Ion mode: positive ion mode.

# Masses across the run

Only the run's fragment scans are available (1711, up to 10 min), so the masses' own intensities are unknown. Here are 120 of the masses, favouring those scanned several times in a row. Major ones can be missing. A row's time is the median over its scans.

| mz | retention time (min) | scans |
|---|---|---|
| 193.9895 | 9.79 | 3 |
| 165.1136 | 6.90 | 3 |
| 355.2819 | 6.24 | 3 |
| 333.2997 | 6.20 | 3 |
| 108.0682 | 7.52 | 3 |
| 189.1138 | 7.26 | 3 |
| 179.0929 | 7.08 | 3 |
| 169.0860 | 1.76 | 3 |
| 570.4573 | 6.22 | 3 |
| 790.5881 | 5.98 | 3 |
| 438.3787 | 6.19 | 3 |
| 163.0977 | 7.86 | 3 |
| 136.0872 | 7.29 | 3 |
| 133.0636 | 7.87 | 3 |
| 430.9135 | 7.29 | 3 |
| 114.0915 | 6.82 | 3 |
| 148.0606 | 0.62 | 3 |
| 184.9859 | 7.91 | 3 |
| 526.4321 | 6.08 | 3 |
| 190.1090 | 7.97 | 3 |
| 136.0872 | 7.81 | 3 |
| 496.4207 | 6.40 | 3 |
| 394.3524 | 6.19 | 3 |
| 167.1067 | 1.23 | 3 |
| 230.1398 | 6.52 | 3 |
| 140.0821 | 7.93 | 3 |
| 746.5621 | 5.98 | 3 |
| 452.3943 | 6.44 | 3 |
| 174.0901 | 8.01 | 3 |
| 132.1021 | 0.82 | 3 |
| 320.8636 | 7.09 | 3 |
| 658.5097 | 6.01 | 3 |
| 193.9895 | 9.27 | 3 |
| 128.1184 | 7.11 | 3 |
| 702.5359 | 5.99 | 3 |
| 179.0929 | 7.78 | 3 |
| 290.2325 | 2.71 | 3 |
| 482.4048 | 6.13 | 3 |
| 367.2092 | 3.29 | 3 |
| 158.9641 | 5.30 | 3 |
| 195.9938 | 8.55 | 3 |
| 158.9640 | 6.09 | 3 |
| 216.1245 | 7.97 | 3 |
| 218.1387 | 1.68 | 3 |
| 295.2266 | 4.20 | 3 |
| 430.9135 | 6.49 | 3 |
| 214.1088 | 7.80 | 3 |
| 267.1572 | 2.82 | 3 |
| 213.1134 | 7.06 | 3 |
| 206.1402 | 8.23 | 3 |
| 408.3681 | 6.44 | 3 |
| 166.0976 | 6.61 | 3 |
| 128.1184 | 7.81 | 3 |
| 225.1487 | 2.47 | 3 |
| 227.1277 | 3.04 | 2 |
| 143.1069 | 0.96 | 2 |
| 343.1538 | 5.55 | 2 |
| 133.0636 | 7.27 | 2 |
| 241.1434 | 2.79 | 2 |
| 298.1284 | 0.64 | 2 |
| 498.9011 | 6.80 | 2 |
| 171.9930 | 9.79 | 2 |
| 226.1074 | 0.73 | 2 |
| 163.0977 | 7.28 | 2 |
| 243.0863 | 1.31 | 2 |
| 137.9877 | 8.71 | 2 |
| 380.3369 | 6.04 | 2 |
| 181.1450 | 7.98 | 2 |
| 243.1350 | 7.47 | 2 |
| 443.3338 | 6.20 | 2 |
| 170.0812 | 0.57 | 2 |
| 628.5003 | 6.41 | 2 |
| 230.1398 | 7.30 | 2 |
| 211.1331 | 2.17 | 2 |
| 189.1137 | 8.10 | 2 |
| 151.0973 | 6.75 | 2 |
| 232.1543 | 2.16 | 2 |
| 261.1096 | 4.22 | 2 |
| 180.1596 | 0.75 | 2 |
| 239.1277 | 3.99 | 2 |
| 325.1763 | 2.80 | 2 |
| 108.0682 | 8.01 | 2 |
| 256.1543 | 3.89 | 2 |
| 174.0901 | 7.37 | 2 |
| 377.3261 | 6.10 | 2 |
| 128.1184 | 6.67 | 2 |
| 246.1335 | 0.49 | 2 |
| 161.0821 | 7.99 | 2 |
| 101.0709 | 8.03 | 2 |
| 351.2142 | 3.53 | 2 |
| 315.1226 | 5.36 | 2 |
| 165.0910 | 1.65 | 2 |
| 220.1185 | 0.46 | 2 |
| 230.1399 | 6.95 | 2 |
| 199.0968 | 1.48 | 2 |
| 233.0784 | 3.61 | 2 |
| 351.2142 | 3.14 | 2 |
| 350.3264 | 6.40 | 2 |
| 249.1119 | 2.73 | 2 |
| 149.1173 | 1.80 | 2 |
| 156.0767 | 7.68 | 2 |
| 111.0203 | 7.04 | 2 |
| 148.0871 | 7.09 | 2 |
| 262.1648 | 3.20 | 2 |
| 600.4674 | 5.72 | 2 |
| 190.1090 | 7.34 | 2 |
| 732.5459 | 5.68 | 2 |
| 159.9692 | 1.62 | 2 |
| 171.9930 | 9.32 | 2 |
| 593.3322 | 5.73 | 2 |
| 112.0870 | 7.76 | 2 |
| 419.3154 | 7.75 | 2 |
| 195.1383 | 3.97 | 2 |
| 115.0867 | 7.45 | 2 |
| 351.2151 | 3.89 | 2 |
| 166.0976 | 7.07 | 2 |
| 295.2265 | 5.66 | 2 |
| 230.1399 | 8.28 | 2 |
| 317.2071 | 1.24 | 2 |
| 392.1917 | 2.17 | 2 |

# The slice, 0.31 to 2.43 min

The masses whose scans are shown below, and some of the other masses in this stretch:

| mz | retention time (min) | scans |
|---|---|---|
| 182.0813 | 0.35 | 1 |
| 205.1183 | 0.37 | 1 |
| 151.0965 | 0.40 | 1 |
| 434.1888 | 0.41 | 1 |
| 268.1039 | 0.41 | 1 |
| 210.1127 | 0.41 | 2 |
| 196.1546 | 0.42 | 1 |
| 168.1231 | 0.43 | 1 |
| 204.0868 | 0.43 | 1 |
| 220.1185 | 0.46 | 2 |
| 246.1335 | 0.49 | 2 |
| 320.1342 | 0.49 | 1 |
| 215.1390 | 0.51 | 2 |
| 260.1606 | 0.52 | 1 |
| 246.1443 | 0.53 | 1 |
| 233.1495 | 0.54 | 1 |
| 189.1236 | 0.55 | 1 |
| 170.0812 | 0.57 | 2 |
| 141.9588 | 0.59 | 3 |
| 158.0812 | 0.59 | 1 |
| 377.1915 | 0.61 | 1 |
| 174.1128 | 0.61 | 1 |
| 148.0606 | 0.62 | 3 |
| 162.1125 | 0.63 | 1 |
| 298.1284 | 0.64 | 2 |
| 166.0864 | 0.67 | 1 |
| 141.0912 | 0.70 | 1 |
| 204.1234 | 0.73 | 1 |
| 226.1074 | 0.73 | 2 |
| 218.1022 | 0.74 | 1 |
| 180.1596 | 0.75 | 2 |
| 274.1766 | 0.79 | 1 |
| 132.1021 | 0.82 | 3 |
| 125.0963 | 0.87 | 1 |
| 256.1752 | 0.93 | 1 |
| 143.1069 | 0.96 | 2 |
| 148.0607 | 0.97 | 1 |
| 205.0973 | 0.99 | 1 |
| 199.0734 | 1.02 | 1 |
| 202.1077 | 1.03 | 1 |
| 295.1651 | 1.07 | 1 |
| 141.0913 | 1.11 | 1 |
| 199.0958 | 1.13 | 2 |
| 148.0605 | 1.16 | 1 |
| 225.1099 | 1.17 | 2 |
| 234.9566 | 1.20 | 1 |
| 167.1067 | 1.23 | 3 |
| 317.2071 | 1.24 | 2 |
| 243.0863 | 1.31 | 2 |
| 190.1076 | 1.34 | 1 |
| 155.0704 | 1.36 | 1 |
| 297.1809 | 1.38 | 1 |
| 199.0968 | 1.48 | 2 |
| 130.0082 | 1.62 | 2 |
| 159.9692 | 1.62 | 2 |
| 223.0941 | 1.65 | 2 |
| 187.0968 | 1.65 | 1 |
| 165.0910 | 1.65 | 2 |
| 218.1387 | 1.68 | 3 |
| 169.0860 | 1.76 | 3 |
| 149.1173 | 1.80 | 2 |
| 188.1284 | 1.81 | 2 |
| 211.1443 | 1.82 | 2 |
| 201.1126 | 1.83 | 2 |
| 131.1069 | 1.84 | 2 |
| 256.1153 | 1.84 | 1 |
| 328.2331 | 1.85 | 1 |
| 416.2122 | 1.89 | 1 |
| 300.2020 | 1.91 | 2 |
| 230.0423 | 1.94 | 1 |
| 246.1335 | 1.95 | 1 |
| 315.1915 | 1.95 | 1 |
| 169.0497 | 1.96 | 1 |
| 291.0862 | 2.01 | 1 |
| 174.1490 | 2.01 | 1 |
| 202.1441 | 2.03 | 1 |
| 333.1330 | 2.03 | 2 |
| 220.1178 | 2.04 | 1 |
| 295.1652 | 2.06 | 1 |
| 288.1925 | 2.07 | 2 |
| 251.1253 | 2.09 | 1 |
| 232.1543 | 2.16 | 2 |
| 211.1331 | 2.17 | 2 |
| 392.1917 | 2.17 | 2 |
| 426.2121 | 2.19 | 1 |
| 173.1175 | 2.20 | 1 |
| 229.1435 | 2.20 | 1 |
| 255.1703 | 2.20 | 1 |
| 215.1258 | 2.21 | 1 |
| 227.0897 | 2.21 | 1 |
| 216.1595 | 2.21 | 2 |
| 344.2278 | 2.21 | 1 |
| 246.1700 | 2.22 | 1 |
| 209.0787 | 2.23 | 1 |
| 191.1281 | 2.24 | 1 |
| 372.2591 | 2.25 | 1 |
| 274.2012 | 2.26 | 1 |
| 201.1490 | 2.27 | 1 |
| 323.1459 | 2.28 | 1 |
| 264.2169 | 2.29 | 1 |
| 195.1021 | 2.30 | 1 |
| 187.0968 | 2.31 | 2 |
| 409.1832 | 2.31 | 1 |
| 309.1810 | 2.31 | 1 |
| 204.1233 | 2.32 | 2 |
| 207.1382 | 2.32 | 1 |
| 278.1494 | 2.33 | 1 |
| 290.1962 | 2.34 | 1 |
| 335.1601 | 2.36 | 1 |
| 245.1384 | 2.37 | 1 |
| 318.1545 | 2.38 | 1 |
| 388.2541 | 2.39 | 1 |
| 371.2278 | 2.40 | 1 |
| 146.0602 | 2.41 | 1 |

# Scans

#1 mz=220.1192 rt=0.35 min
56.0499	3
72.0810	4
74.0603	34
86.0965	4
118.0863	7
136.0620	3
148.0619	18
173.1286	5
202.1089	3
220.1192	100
Best ion formula, uncertain: C10H14N5O+.
Assigned peaks: 220.1192 C10H14N5O+ (precursor); 202.1089 C10H12N5+ (loss of H2O); 148.0619 C6H6N5+ (loss of C4H8O); 136.0620 C5H6N5+ (loss of C5H8O); 74.0603 C3H8NO+; 72.0810 C4H10N+; 56.0499 C3H6N+

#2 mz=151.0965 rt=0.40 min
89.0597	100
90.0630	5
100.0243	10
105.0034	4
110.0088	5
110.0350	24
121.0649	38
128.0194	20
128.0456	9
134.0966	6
[M+H]+ of C6H14O4; best candidate, uncertain: Triethylene glycol, OCCOCCOCCO.
Candidates for C6H14O4 [M+H]+, with the chance of each: 53% Triethylene glycol, OCCOCCOCCO; 47% something else
Assigned peaks: 89.0597 C4H9O2+ (loss of C2H6O2)

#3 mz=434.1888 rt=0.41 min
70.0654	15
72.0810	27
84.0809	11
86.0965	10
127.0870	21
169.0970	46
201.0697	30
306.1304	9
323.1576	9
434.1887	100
Ion C17H32N5O4S2+, likely [M+H]+ of C17H31N5O4S2; structure open. A better scan would help confirm this.
Assigned peaks: 434.1887 C17H32N5O4S2+ (precursor); 323.1576 C12H27N4O2S2+; 306.1304 C12H24N3O2S2+; 169.0970 C8H13N2O2+; 127.0870 C6H11N2O+; 86.0965 C5H12N+; 84.0809 C5H10N+; 72.0810 C4H10N+; 70.0654 C4H8N+

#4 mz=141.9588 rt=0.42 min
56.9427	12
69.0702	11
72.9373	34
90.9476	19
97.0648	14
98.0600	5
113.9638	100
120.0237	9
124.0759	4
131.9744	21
Reads as inorganic or metal-containing ion.

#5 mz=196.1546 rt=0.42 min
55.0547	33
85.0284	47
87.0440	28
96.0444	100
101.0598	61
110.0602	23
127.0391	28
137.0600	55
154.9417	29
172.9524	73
No formula scored well. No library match.

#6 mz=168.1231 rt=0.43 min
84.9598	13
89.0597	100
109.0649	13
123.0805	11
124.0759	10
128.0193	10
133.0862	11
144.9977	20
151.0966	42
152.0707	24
Comes out with scan 2, and the two masses fit one molecule, C6H14O4, as [M+H]+ there and [M+NH4]+ here. [M+NH4]+ of C6H14O4; best candidate, uncertain: Triethylene glycol, OCCOCCOCCO.
Candidates for C6H14O4 [M+NH4]+, with the chance of each: 70% Triethylene glycol, OCCOCCOCCO; 30% something else
Assigned peaks: 151.0966 C6H15O4+ (loss of NH3); 133.0862 C6H13O3+ (loss of H2O + NH3); 89.0597 C4H9O2+

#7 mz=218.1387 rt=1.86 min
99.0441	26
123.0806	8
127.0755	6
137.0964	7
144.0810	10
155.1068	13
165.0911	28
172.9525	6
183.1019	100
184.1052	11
Ion C10H20NO4+, likely [M+NH4]+ of C10H16O4; structure open.
Candidates for C10H16O4 [M+NH4]+, with the chance of each: 18% 6,9-dioxo-decanoic acid, CC(=O)CCC(=O)CCCCC(=O)O; 82% something else
Assigned peaks: 183.1019 C10H15O3+ (loss of H2O + NH3); 165.0911 C10H13O2+ (loss of 2 H2O + NH3); 155.1068 C9H15O2+ (loss of CH5NO2); 137.0964 C9H13O+; 127.0755 C7H11O2+ (loss of C3H9NO2); 123.0806 C8H11O+; 99.0441 C5H7O2+

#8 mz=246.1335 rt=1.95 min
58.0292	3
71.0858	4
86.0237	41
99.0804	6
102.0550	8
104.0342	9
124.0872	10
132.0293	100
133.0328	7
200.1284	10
Ion C11H20NO5+, likely [M+H]+ of C11H19NO5; structure open.
Candidates for C11H19NO5 [M+H]+, with the chance of each: 20% CCCCCC(=O)CC(NCC(=O)O)C(=O)O (in silico); 80% something else
Assigned peaks: 200.1284 C10H18NO3+ (loss of CH2O2); 132.0293 C4H6NO4+; 104.0342 C3H6NO3+; 102.0550 C4H8NO2+; 99.0804 C6H11O+; 86.0237 C3H4NO2+; 71.0858 C5H11+

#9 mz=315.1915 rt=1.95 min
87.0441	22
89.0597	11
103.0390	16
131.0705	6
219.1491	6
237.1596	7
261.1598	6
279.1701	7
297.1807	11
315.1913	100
Ion C15H27N2O5+, likely [M+H]+ of C15H26N2O5; structure open.
Assigned peaks: 315.1913 C15H27N2O5+ (precursor); 297.1807 C15H25N2O4+ (loss of H2O); 279.1701 C15H23N2O3+ (loss of 2 H2O); 261.1598 C15H21N2O2+ (loss of 3 H2O); 237.1596 C13H21N2O2+ (loss of C2H6O3); 219.1491 C13H19N2O+; 131.0705 C6H11O3+; 103.0390 C4H7O3+; 89.0597 C4H9O2+; 87.0441 C4H7O2+

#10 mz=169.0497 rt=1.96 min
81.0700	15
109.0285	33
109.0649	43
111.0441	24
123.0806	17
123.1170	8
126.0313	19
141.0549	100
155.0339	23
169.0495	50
Ion C8H9O4+, likely [M+H]+ of C8H8O4; structure open.
Candidates for C8H8O4 [M+H]+, with the chance of each: 25% 2,6-Dimethoxyquinone, COC1=CC(=O)C=C(OC)C1=O; 19% 2,5-Dimethoxy-1,4-benzoquinone, COC1=CC(=O)C(OC)=CC1=O; 7% 2,3-Dimethoxy-1,4-benzoquinone, COC1=C(OC)C(=O)C=CC1=O; 4% 4,5-dimethoxycyclohexa-3,5-diene-1,2-dione, COC1=CC(=O)C(=O)C=C1OC; 3% 3,5-dimethoxycyclohexa-3,5-diene-1,2-dione, COC1=CC(=O)C(=O)C(OC)=C1; 42% something else
Assigned peaks: 169.0495 C8H9O4+ (precursor); 155.0339 C7H7O4+ (loss of CH2); 141.0549 C7H9O3+ (loss of CO); 126.0313 C6H6O3+•; 111.0441 C6H7O2+ (loss of C2H2O2); 109.0285 C6H5O2+ (loss of C2H4O2); 81.0700 C6H9+ (loss of C2O4)

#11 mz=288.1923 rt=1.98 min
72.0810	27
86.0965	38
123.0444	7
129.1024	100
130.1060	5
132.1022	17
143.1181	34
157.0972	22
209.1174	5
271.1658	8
Ion C13H26N3O4+, likely [M+H]+ of C13H25N3O4; structure open.
Candidates for C13H25N3O4 [M+H]+, with the chance of each: 32% Gly-Val-Leu, CC(C)CC(NC(=O)C(NC(=O)CN)C(C)C)C(=O)O; 7% Gly-Val-Ile, CCC(C)C(NC(=O)C(NC(=O)CN)C(C)C)C(=O)O; 61% something else
Assigned peaks: 271.1658 C13H23N2O4+ (loss of NH3); 209.1174 C12H17O3+; 157.0972 C7H13N2O2+; 143.1181 C7H15N2O+; 132.1022 C6H14NO2+; 129.1024 C6H13N2O+; 123.0444 C7H7O2+; 86.0965 C5H12N+; 72.0810 C4H10N+

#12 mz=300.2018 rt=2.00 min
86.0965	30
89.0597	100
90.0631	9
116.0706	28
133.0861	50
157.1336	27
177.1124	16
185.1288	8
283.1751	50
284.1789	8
The ion is C12H30NO7+.
Assigned peaks: 283.1751 C12H27O7+ (loss of NH3); 133.0861 C6H13O3+; 89.0597 C4H9O2+

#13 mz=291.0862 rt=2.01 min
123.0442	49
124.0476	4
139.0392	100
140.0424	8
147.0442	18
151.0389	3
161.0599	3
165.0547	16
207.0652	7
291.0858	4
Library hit: epicatechin; C15H14O6; [M+H]+; Oc1cc(O)c2c(c1)OC(c1ccc(O)c(O)c1)C(O)C2. The spectrum does not separate it from 3`,4,4`,5,7-Pentahydroxyflavan (Oc1cc(O)c2c(c1)OC(c1ccc(O)c(O)c1)CC2O).
Assigned peaks: 291.0858 C15H15O6+ (precursor); 207.0652 C11H11O4+ (loss of C4H4O2); 165.0547 C9H9O3+; 161.0599 C10H9O2+; 151.0389 C8H7O3+; 147.0442 C9H7O2+; 139.0392 C7H7O3+; 123.0442 C7H7O2+

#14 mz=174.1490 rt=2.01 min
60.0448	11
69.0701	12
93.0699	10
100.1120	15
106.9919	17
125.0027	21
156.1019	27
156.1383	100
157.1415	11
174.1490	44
Ion C9H20NO2+, likely [M+H]+ of C9H19NO2; structure open.
Candidates for C9H19NO2 [M+H]+, with the chance of each: 18% 9-aminononanoic acid, NCCCCCCCCC(=O)O; 82% something else
Assigned peaks: 174.1490 C9H20NO2+ (precursor); 156.1383 C9H18NO+ (loss of H2O); 100.1120 C6H14N+ (loss of C3H6O2); 93.0699 C7H9+; 69.0701 C5H9+; 60.0448 C2H6NO+

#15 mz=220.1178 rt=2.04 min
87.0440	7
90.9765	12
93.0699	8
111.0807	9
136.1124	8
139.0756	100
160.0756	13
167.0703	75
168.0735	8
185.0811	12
Ion C9H18NO5+, likely [M+NH4]+ of C9H14O5; structure open.
Candidates for C9H14O5 [M+NH4]+, with the chance of each: 11% 4-oxononanedioic acid, O=C(O)CCCCC(=O)CCC(=O)O; 5% 5-oxononanedioic acid, O=C(O)CCCC(=O)CCCC(=O)O; 84% something else
Assigned peaks: 185.0811 C9H13O4+ (loss of H2O + NH3); 167.0703 C9H11O3+ (loss of 2 H2O + NH3); 139.0756 C8H11O2+; 111.0807 C7H11O+; 93.0699 C7H9+; 87.0440 C4H7O2+

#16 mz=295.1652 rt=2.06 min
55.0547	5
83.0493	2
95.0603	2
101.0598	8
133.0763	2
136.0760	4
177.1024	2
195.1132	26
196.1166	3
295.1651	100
The ion is C15H23N2O4+.
Assigned peaks: 295.1651 C15H23N2O4+ (precursor); 195.1132 C10H15N2O2+; 177.1024 C10H13N2O+; 136.0760 C8H10NO+; 133.0763 C8H9N2+; 101.0598 C5H9O2+; 95.0603 C5H7N2+; 83.0493 C5H7O+; 55.0547 C4H7+

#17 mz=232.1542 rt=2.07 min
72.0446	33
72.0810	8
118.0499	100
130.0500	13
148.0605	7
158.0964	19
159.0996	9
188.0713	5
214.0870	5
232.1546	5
Best ion formula, uncertain: C11H22NO4+.
Assigned peaks: 232.1546 C11H22NO4+ (precursor); 148.0605 C5H10NO4+ (loss of C6H12); 130.0500 C5H8NO3+; 118.0499 C4H8NO3+; 72.0810 C4H10N+; 72.0446 C3H6NO+

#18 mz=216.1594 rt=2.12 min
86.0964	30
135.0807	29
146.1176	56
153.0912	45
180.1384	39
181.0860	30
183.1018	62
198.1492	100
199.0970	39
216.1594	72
Ion C11H22NO3+, likely [M+H]+ of C11H21NO3; structure open.
Assigned peaks: 216.1594 C11H22NO3+ (precursor); 198.1492 C11H20NO2+ (loss of H2O); 180.1384 C11H18NO+ (loss of 2 H2O); 153.0912 C9H13O2+; 146.1176 C7H16NO2+ (loss of C4H6O); 135.0807 C9H11O+; 86.0964 C5H12N+

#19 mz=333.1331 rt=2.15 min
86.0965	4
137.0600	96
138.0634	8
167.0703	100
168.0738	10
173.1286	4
The ion is C18H21O6+.
Assigned peaks: 167.0703 C9H11O3+; 137.0600 C8H9O2+

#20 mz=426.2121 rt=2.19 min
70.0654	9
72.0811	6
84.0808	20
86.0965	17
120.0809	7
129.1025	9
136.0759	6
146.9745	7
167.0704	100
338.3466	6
Ion C21H32NO8+, likely [M+NH4]+ of C21H28O8; structure open.
Assigned peaks: 167.0704 C9H11O3+

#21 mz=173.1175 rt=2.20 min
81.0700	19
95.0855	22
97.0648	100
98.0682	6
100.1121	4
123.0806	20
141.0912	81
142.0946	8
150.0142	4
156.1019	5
Ion C9H17O3+, likely [M+H]+ of C9H16O3; structure open.
Candidates for C9H16O3 [M+H]+, with the chance of each: 11% methyl 3-(oxan-3-yl)propanoate, COC(=O)CCC1CCCOC1; 89% something else
Assigned peaks: 141.0912 C8H13O2+ (loss of CH4O); 123.0806 C8H11O+; 97.0648 C6H9O+ (loss of C3H8O2); 95.0855 C7H11+ (loss of C2H6O3); 81.0700 C6H9+ (loss of C3H8O3)

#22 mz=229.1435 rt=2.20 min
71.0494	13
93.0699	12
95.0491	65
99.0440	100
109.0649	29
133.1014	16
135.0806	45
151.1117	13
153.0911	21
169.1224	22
Ion C12H21O4+, likely [M+H]+ of C12H20O4; structure open.
Assigned peaks: 169.1224 C10H17O2+ (loss of C2H4O2); 153.0911 C9H13O2+ (loss of C3H8O2); 151.1117 C10H15O+ (loss of C2H6O3); 135.0806 C9H11O+; 133.1014 C10H13+; 109.0649 C7H9O+; 99.0440 C5H7O2+; 95.0491 C6H7O+; 93.0699 C7H9+; 71.0494 C4H7O+

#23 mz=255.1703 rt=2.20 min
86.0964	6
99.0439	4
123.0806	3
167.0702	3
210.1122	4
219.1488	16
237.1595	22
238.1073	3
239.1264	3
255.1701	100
Best ion formula, uncertain: C13H23N2O3+.
Assigned peaks: 255.1701 C13H23N2O3+ (precursor); 237.1595 C13H21N2O2+ (loss of H2O); 219.1488 C13H19N2O+ (loss of 2 H2O); 210.1122 C11H16NO3+ (loss of C2H7N); 167.0702 C9H11O3+ (loss of C4H12N2); 123.0806 C8H11O+; 99.0439 C5H7O2+; 86.0964 C5H12N+

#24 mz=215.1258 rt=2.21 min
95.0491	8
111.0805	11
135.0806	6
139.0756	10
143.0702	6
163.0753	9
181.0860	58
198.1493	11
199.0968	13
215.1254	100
Fragments with one fitting formula: 143.0702 C7H11O3+, 139.0756 C8H11O2+, 95.0491 C6H7O+. No formula scored well. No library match.

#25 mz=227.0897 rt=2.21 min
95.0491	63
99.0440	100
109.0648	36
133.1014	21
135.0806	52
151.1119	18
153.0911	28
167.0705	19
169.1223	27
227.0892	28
Best ion formula, uncertain: C9H16NaO5+. Another ion of the same compound would help confirm this.
Assigned peaks: 227.0892 C9H16NaO5+ (precursor); 167.0705 C9H11O3+; 153.0911 C9H13O2+; 135.0806 C9H11O+; 109.0648 C7H9O+; 99.0440 C5H7O2+; 95.0491 C6H7O+

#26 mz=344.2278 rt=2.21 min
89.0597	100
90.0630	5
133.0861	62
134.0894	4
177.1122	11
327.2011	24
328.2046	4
[M+NH4]+ of C14H30O8: heptaethylene glycol, OCCOCCOCCOCCOCCOCCOCCO.
Candidates for C14H30O8 [M+NH4]+, with the chance of each: 96% heptaethylene glycol, OCCOCCOCCOCCOCCOCCOCCO; 4% something else
Assigned peaks: 327.2011 C14H31O8+ (loss of NH3); 177.1122 C8H17O4+ (piece *CCOCCOCCOCCO); 133.0861 C6H13O3+ (piece *CCOCCOCCO); 89.0597 C4H9O2+ (piece *CCOCCO)

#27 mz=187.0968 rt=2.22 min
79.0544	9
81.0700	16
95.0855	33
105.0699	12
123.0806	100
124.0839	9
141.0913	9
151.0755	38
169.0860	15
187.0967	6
The ion is C9H15O4+.
Assigned peaks: 187.0967 C9H15O4+ (precursor); 169.0860 C9H13O3+ (loss of H2O); 151.0755 C9H11O2+ (loss of 2 H2O); 141.0913 C8H13O2+ (loss of CH2O2); 123.0806 C8H11O+ (loss of CH2O2 + H2O); 105.0699 C8H9+; 95.0855 C7H11+ (loss of C2H4O4); 81.0700 C6H9+; 79.0544 C6H7+

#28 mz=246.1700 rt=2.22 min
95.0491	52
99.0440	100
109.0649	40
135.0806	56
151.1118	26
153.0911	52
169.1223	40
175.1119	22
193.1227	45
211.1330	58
Appears at about the same time as scan 22, and together they fit one molecule, C12H20O4, as [M+H]+ there and [M+NH4]+ here. The ion is then C12H24NO4+.
Assigned peaks: 211.1330 C12H19O3+ (loss of H2O + NH3); 193.1227 C12H17O2+ (loss of 2 H2O + NH3); 175.1119 C12H15O+; 169.1223 C10H17O2+ (loss of C2H7NO2); 153.0911 C9H13O2+; 151.1118 C10H15O+; 135.0806 C9H11O+; 109.0649 C7H9O+; 99.0440 C5H7O2+; 95.0491 C6H7O+

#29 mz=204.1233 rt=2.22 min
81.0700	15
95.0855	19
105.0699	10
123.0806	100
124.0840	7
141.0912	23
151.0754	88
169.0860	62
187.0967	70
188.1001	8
Ion C9H18NO4+, likely [M+NH4]+ of C9H14O4; structure open.
Assigned peaks: 187.0967 C9H15O4+ (loss of NH3); 169.0860 C9H13O3+ (loss of H2O + NH3); 151.0754 C9H11O2+ (loss of 2 H2O + NH3); 141.0912 C8H13O2+ (loss of CH5NO2); 123.0806 C8H11O+; 105.0699 C8H9+; 95.0855 C7H11+; 81.0700 C6H9+

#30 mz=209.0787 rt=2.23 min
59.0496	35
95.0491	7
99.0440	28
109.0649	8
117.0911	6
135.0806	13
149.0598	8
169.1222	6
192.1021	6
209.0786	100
Best ion formula, uncertain: C9H14NaO4+. The call may need more than this one scan.
Assigned peaks: 209.0786 C9H14NaO4+ (precursor); 149.0598 C9H9O2+; 135.0806 C9H11O+; 117.0911 C6H13O2+ (loss of C3HNaO2); 109.0649 C7H9O+; 99.0440 C5H7O2+; 95.0491 C6H7O+; 59.0496 C3H7O+

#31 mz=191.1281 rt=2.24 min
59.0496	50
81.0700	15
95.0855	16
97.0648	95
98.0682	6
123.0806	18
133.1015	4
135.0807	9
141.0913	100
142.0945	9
Ion C9H19O4+, likely [M+H]+ of C9H18O4; structure open.
Candidates for C9H18O4 [M+H]+, with the chance of each: 4% 2-(methoxymethyl)-4,6-dimethyloxane-3,5-diol, COCC1OC(C)C(O)C(C)C1O; 4% methyl (6S)-6,8-dihydroxyoctanoate, COC(=O)CCCCC(O)CCO; 4% 2-(methoxymethyl)-5,6-dimethyloxane-3,4-diol, COCC1OC(C)C(C)C(O)C1O; 88% something else
Assigned peaks: 141.0913 C8H13O2+; 123.0806 C8H11O+; 97.0648 C6H9O+; 95.0855 C7H11+; 81.0700 C6H9+; 59.0496 C3H7O+

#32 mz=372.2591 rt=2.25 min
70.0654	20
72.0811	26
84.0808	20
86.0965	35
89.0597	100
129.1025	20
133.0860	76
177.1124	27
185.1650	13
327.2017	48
The ion is C16H38NO8+. Likely class: Organooxygen compounds. A better scan would help confirm this.
Assigned peaks: 327.2017 C14H31O8+ (loss of C2H7N); 177.1124 C8H17O4+; 133.0860 C6H13O3+; 89.0597 C4H9O2+

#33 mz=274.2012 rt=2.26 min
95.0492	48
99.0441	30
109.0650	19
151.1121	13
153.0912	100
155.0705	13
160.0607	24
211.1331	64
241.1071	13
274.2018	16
Best ion formula, uncertain: C14H28NO4+. A better scan would help confirm this.
Assigned peaks: 274.2018 C14H28NO4+ (precursor); 211.1331 C12H19O3+; 160.0607 C6H10NO4+; 109.0650 C7H9O+; 99.0441 C5H7O2+; 95.0492 C6H7O+

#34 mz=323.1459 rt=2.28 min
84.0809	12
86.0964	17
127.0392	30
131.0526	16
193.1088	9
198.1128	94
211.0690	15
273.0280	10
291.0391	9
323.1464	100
[M+H]+ of C13H18N6O4; best candidate, uncertain: CCN(CC)CCNc1n[n+]([O-])c2cc([N+](=O)[O-])ccc2[n+]1[O-]. A better scan would help confirm this.
Candidates for C13H18N6O4 [M+H]+, with the chance of each: 61% CCN(CC)CCNc1n[n+]([O-])c2cc([N+](=O)[O-])ccc2[n+]1[O-]; 39% something else
Assigned peaks: 323.1464 C13H19N6O4+ (precursor); 198.1128 C10H16NO3+; 193.1088 C9H13N4O+; 127.0392 C6H7O3+; 86.0964 C5H12N+; 84.0809 C5H10N+

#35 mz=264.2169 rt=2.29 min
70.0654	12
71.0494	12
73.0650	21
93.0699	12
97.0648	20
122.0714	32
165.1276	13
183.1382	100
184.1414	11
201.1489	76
Ion C13H30NO4+, likely [M+NH4]+ of C13H26O4; structure open.
Assigned peaks: 201.1489 C11H21O3+; 183.1382 C11H19O2+; 165.1276 C11H17O+; 97.0648 C6H9O+; 93.0699 C7H9+; 73.0650 C4H9O+; 71.0494 C4H7O+

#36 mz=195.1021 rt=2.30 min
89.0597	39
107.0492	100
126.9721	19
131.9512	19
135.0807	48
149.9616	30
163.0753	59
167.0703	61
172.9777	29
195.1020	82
Ion C11H15O3+, likely [M+H]+ of C11H14O3; structure open. A better scan would help confirm this.
Candidates for C11H14O3 [M+H]+, with the chance of each: 33% 2,6-Dimethoxy-4-(1-propenyl)phenol, CC=Cc1cc(OC)c(O)c(OC)c1; 67% something else
Assigned peaks: 195.1020 C11H15O3+ (precursor); 167.0703 C9H11O3+ (loss of C2H4); 163.0753 C10H11O2+ (loss of CH4O); 135.0807 C9H11O+ (loss of C2H4O2); 107.0492 C7H7O+ (loss of C4H8O2)

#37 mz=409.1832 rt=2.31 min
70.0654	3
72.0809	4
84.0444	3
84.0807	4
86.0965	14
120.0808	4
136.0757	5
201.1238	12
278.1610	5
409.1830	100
Fragments with one fitting formula: 136.0757 C8H10NO+, 120.0808 C8H10N+, 86.0965 C5H12N+, 84.0807 C5H10N+, 84.0444 C4H6NO+, 72.0809 C4H10N+, 70.0654 C4H8N+. Often a marker: 136.0757 (tyrosine immonium), 120.0808 (phenylalanine immonium), 86.0965 (leucine or isoleucine immonium); isomers are possible. No formula scored well. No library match.

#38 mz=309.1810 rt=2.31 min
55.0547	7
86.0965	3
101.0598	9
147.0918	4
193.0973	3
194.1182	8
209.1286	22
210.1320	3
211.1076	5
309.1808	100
Ion C16H25N2O4+, likely [M+H]+ of C16H24N2O4; structure open. A better scan would help confirm this.
Assigned peaks: 309.1808 C16H25N2O4+ (precursor); 211.1076 C10H15N2O3+ (loss of C6H10O); 209.1286 C11H17N2O2+; 194.1182 C11H16NO2+; 193.0973 C10H13N2O2+; 147.0918 C9H11N2+; 101.0598 C5H9O2+; 86.0965 C5H12N+; 55.0547 C4H7+

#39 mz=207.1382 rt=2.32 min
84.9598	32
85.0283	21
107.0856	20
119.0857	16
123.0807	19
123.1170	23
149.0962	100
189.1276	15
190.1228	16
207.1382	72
Ion C13H19O2+, likely [M+H]+ of C13H18O2; structure open.
Candidates for C13H18O2 [M+H]+, with the chance of each: 7% 3,5,5-trimethyl-4-[(E)-3-oxobut-1-enyl]cyclohex-3-en-1-one, CC(=O)C=CC1=C(C)CC(=O)CC1(C)C; 3% 4-Oxo-b-ionone, CC(=O)C=CC1=C(C)C(=O)CCC1(C)C; 90% something else
Assigned peaks: 207.1382 C13H19O2+ (precursor); 189.1276 C13H17O+ (loss of H2O); 149.0962 C10H13O+ (loss of C3H6O); 123.1170 C9H15+ (loss of C4H4O2); 123.0807 C8H11O+ (loss of C5H8O); 119.0857 C9H11+ (loss of C4H8O2); 107.0856 C8H11+; 85.0283 C4H5O2+

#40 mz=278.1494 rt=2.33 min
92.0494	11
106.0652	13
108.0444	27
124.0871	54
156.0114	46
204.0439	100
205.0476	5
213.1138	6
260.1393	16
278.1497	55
Mass differences fit H2O to 260.1393. Fragments with one fitting formula: 124.0871 C6H10N3+, 108.0444 C6H6NO+, 106.0652 C7H8N+, 92.0494 C6H6N+. No formula scored well. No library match.

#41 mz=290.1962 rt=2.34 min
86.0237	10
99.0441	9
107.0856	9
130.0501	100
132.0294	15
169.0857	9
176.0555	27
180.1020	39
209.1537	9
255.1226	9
Best ion formula, uncertain: C14H28NO5+. A better scan would help confirm this.
Assigned peaks: 209.1537 C13H21O2+; 176.0555 C6H10NO5+; 132.0294 C4H6NO4+; 130.0501 C5H8NO3+; 107.0856 C8H11+; 99.0441 C5H7O2+; 86.0237 C3H4NO2+

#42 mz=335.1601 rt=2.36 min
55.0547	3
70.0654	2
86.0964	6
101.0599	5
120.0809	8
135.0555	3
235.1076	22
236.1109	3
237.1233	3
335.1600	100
Ion C17H23N2O5+, likely [M+H]+ of C17H22N2O5; structure open. A better scan would help confirm this.
Assigned peaks: 335.1600 C17H23N2O5+ (precursor); 237.1233 C12H17N2O3+ (loss of C5H6O2); 235.1076 C12H15N2O3+; 135.0555 C7H7N2O+; 120.0809 C8H10N+; 101.0599 C5H9O2+; 86.0964 C5H12N+; 70.0654 C4H8N+; 55.0547 C4H7+

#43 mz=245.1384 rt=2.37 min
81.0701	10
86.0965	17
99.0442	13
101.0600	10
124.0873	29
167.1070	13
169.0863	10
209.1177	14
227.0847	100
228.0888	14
Mass differences fit 2 H2O to 209.1177. Fragments with one fitting formula: 169.0863 C9H13O3+, 167.1070 C10H15O2+, 124.0873 C6H10N3+, 101.0600 C5H9O2+, 99.0442 C5H7O2+, 86.0965 C5H12N+, 81.0701 C6H9+. Often a marker: 86.0965 (leucine or isoleucine immonium); isomers are possible. No formula scored well. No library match.

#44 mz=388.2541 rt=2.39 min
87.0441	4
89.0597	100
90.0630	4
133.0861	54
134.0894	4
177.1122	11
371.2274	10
[M+NH4]+ of C16H34O9: Octaethylene glycol, OCCOCCOCCOCCOCCOCCOCCOCCO.
Candidates for C16H34O9 [M+NH4]+, with the chance of each: 91% Octaethylene glycol, OCCOCCOCCOCCOCCOCCOCCOCCO; 9% something else
Assigned peaks: 371.2274 C16H35O9+ (loss of NH3); 177.1122 C8H17O4+ (piece *CCOCCOCCOCCO); 133.0861 C6H13O3+ (piece *CCOCCOCCO); 89.0597 C4H9O2+ (piece *CCOCCO)

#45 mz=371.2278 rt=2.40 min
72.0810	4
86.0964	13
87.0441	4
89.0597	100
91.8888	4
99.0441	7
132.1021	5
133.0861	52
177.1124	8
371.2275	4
Comes out with scan 44, and together they fit one molecule, C16H34O9, as [M+NH4]+ there and [M+H]+ here. From this scan alone: Fragments with one fitting formula: 133.0861 C6H13O3+, 99.0441 C5H7O2+, 89.0597 C4H9O2+, 86.0964 C5H12N+. Often a marker: 133.0861 (polyethylene glycol unit), 89.0597 (polyethylene glycol unit); isomers are possible. No formula scored well. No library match.

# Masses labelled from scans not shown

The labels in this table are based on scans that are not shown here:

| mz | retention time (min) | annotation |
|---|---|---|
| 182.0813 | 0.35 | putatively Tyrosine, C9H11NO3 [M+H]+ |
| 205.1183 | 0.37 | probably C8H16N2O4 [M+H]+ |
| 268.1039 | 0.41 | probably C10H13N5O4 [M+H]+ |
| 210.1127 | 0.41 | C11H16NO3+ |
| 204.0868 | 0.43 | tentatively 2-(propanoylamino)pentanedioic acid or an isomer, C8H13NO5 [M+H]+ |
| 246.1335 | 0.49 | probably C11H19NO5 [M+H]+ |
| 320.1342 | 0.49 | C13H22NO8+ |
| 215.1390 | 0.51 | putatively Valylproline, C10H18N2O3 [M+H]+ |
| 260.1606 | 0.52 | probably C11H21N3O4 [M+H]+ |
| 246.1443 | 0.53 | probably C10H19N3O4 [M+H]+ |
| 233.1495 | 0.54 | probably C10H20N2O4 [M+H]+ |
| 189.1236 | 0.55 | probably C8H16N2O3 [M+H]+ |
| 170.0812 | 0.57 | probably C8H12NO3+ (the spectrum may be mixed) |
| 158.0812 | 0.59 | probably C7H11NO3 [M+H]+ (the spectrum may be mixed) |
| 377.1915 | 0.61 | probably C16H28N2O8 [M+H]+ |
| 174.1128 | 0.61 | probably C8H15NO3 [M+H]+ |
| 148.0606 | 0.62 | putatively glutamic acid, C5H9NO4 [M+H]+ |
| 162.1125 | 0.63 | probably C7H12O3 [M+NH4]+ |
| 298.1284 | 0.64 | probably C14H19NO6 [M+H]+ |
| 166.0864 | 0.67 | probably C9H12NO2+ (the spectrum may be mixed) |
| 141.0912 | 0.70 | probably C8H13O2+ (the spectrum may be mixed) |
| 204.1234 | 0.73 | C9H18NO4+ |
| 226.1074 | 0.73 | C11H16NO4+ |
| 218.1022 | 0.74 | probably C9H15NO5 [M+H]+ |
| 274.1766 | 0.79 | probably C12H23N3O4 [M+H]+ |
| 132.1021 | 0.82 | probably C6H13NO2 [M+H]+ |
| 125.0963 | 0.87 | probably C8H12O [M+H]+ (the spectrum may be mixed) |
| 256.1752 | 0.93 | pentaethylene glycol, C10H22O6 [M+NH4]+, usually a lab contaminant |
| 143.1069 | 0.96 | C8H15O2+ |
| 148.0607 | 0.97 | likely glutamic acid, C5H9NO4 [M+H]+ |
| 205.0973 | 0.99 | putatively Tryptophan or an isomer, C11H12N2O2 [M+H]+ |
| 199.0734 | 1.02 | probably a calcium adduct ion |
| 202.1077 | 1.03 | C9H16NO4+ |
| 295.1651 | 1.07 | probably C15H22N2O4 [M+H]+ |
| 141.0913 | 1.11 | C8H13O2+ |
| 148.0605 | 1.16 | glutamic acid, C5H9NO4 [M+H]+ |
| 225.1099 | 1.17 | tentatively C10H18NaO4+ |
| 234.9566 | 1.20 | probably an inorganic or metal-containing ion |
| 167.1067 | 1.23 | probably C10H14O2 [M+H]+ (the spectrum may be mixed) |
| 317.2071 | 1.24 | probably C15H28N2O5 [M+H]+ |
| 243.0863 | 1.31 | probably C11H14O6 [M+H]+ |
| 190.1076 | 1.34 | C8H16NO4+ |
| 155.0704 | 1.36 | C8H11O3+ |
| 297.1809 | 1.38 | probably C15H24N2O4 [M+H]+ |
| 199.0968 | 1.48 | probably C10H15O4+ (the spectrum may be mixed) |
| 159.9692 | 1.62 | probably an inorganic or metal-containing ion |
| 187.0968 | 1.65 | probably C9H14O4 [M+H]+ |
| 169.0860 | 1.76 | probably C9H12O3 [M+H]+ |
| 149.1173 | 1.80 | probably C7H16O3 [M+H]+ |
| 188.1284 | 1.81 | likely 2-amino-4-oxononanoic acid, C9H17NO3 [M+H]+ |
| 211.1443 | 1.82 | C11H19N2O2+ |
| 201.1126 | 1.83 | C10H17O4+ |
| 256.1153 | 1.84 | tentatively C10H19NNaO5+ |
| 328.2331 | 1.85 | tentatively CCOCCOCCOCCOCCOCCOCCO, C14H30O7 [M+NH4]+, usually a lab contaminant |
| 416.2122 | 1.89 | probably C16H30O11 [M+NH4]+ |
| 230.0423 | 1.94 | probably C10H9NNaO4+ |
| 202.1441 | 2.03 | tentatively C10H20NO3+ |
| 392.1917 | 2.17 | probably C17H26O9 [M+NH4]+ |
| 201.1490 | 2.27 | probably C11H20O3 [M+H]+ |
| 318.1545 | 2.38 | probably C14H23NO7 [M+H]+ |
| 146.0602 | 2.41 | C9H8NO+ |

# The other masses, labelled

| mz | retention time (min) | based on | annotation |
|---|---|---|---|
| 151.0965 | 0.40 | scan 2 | tentatively Triethylene glycol, C6H14O4 [M+H]+, usually a lab contaminant |
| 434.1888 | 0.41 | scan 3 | probably C17H31N5O4S2 [M+H]+ |
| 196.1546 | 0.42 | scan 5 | not assigned |
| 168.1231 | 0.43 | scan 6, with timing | probably [M+NH4]+ of the molecule that gives 151.0965 (tentatively Triethylene glycol), usually a lab contaminant |
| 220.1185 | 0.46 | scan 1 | tentatively C10H14N5O+ |
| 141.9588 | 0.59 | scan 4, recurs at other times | probably an inorganic or metal-containing ion (perhaps background, or a peak's tail) |
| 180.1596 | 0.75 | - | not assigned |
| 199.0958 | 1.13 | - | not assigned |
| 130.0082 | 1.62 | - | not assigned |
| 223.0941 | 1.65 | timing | probably [M+Na]+ of the molecule that gives 218.1387 (C10H16O4) |
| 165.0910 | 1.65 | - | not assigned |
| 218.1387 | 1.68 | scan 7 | probably C10H16O4 [M+NH4]+ |
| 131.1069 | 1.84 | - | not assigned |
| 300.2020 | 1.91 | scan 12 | C12H30NO7+ |
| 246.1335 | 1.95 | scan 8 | probably C11H19NO5 [M+H]+ |
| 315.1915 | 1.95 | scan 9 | probably C15H26N2O5 [M+H]+ |
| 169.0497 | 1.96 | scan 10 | probably C8H8O4 [M+H]+ |
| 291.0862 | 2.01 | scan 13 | putatively epicatechin or an isomer, C15H14O6 [M+H]+ |
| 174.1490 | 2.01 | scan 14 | probably C9H19NO2 [M+H]+ |
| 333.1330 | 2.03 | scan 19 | C18H21O6+ |
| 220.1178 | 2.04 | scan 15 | probably C9H14O5 [M+NH4]+ |
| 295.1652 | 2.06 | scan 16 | C15H23N2O4+ |
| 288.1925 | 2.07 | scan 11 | probably C13H25N3O4 [M+H]+ |
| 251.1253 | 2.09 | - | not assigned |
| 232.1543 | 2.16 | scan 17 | tentatively C11H22NO4+ |
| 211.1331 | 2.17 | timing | probably [M+H-H2O]+ of the molecule that gives 229.1435 (C12H20O4) |
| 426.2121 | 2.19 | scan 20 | probably C21H28O8 [M+NH4]+ |
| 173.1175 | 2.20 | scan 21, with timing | probably [M+H-H2O]+ of the molecule that gives 191.1281 (C9H18O4) |
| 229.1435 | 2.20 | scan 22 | probably C12H20O4 [M+H]+ |
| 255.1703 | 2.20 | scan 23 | tentatively C13H23N2O3+ |
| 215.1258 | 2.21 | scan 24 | not assigned |
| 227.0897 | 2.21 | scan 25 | tentatively C9H16NaO5+ |
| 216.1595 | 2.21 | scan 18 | probably C11H21NO3 [M+H]+ |
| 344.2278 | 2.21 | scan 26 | heptaethylene glycol, C14H30O8 [M+NH4]+, usually a lab contaminant |
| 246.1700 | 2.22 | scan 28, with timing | probably [M+NH4]+ of the molecule that gives 229.1435 (C12H20O4) |
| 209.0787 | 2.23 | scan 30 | tentatively C9H14NaO4+ |
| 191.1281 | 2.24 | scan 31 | probably C9H18O4 [M+H]+ |
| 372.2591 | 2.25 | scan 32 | probably C16H38NO8+ |
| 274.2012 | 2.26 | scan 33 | tentatively C14H28NO4+ |
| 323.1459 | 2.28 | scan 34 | tentatively CCN(CC)CCNc1n[n+]([O-])c2cc([N+](=O)[O-])ccc2[n+]1[O-], C13H18N6O4 [M+H]+ |
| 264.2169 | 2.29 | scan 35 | probably C13H26O4 [M+NH4]+ |
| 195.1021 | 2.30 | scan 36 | probably C11H14O3 [M+H]+ |
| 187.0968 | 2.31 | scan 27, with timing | probably [M+H]+ of the molecule that gives 204.1233 (C9H14O4) |
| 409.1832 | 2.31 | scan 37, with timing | probably [M+K]+ of the molecule that gives 388.2541 (Octaethylene glycol), usually a lab contaminant |
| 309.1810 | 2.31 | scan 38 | probably C16H24N2O4 [M+H]+ |
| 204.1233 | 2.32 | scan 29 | probably C9H14O4 [M+NH4]+ |
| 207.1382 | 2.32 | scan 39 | probably C13H18O2 [M+H]+ |
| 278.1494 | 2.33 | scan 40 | not assigned |
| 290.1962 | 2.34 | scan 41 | tentatively C14H28NO5+ |
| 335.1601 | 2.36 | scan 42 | probably C17H22N2O5 [M+H]+ |
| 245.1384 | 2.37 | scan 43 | not assigned |
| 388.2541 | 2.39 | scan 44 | Octaethylene glycol, C16H34O9 [M+NH4]+, usually a lab contaminant |
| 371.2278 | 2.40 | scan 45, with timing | probably [M+H]+ of the molecule that gives 388.2541 (Octaethylene glycol), usually a lab contaminant |

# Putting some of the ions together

- At 0.40 min, 2 masses probably come from one molecule, tentatively Triethylene glycol (C6H14O4), usually a lab contaminant: 151.0965 [M+H]+ and 168.1231 [M+NH4]+.
- At 1.68 min, 2 masses probably come from one molecule, C10H16O4: 218.1387 [M+NH4]+ and 223.0941 [M+Na]+.
- At 2.20 min, 3 masses probably come from one molecule, C12H20O4: 229.1435 [M+H]+, 246.1700 [M+NH4]+ and 211.1331 [M+H-H2O]+.
- At 2.24 min, 2 masses probably come from one molecule, C9H18O4: 191.1281 [M+H]+ and 173.1175 [M+H-H2O]+.
- At 2.32 min, 2 masses probably come from one molecule, C9H14O4: 204.1233 [M+NH4]+ and 187.0968 [M+H]+.
- At 2.39 min, 3 masses probably come from one molecule, Octaethylene glycol (C16H34O9), usually a lab contaminant: 388.2541 [M+NH4]+, 371.2278 [M+H]+ and 409.1832 [M+K]+.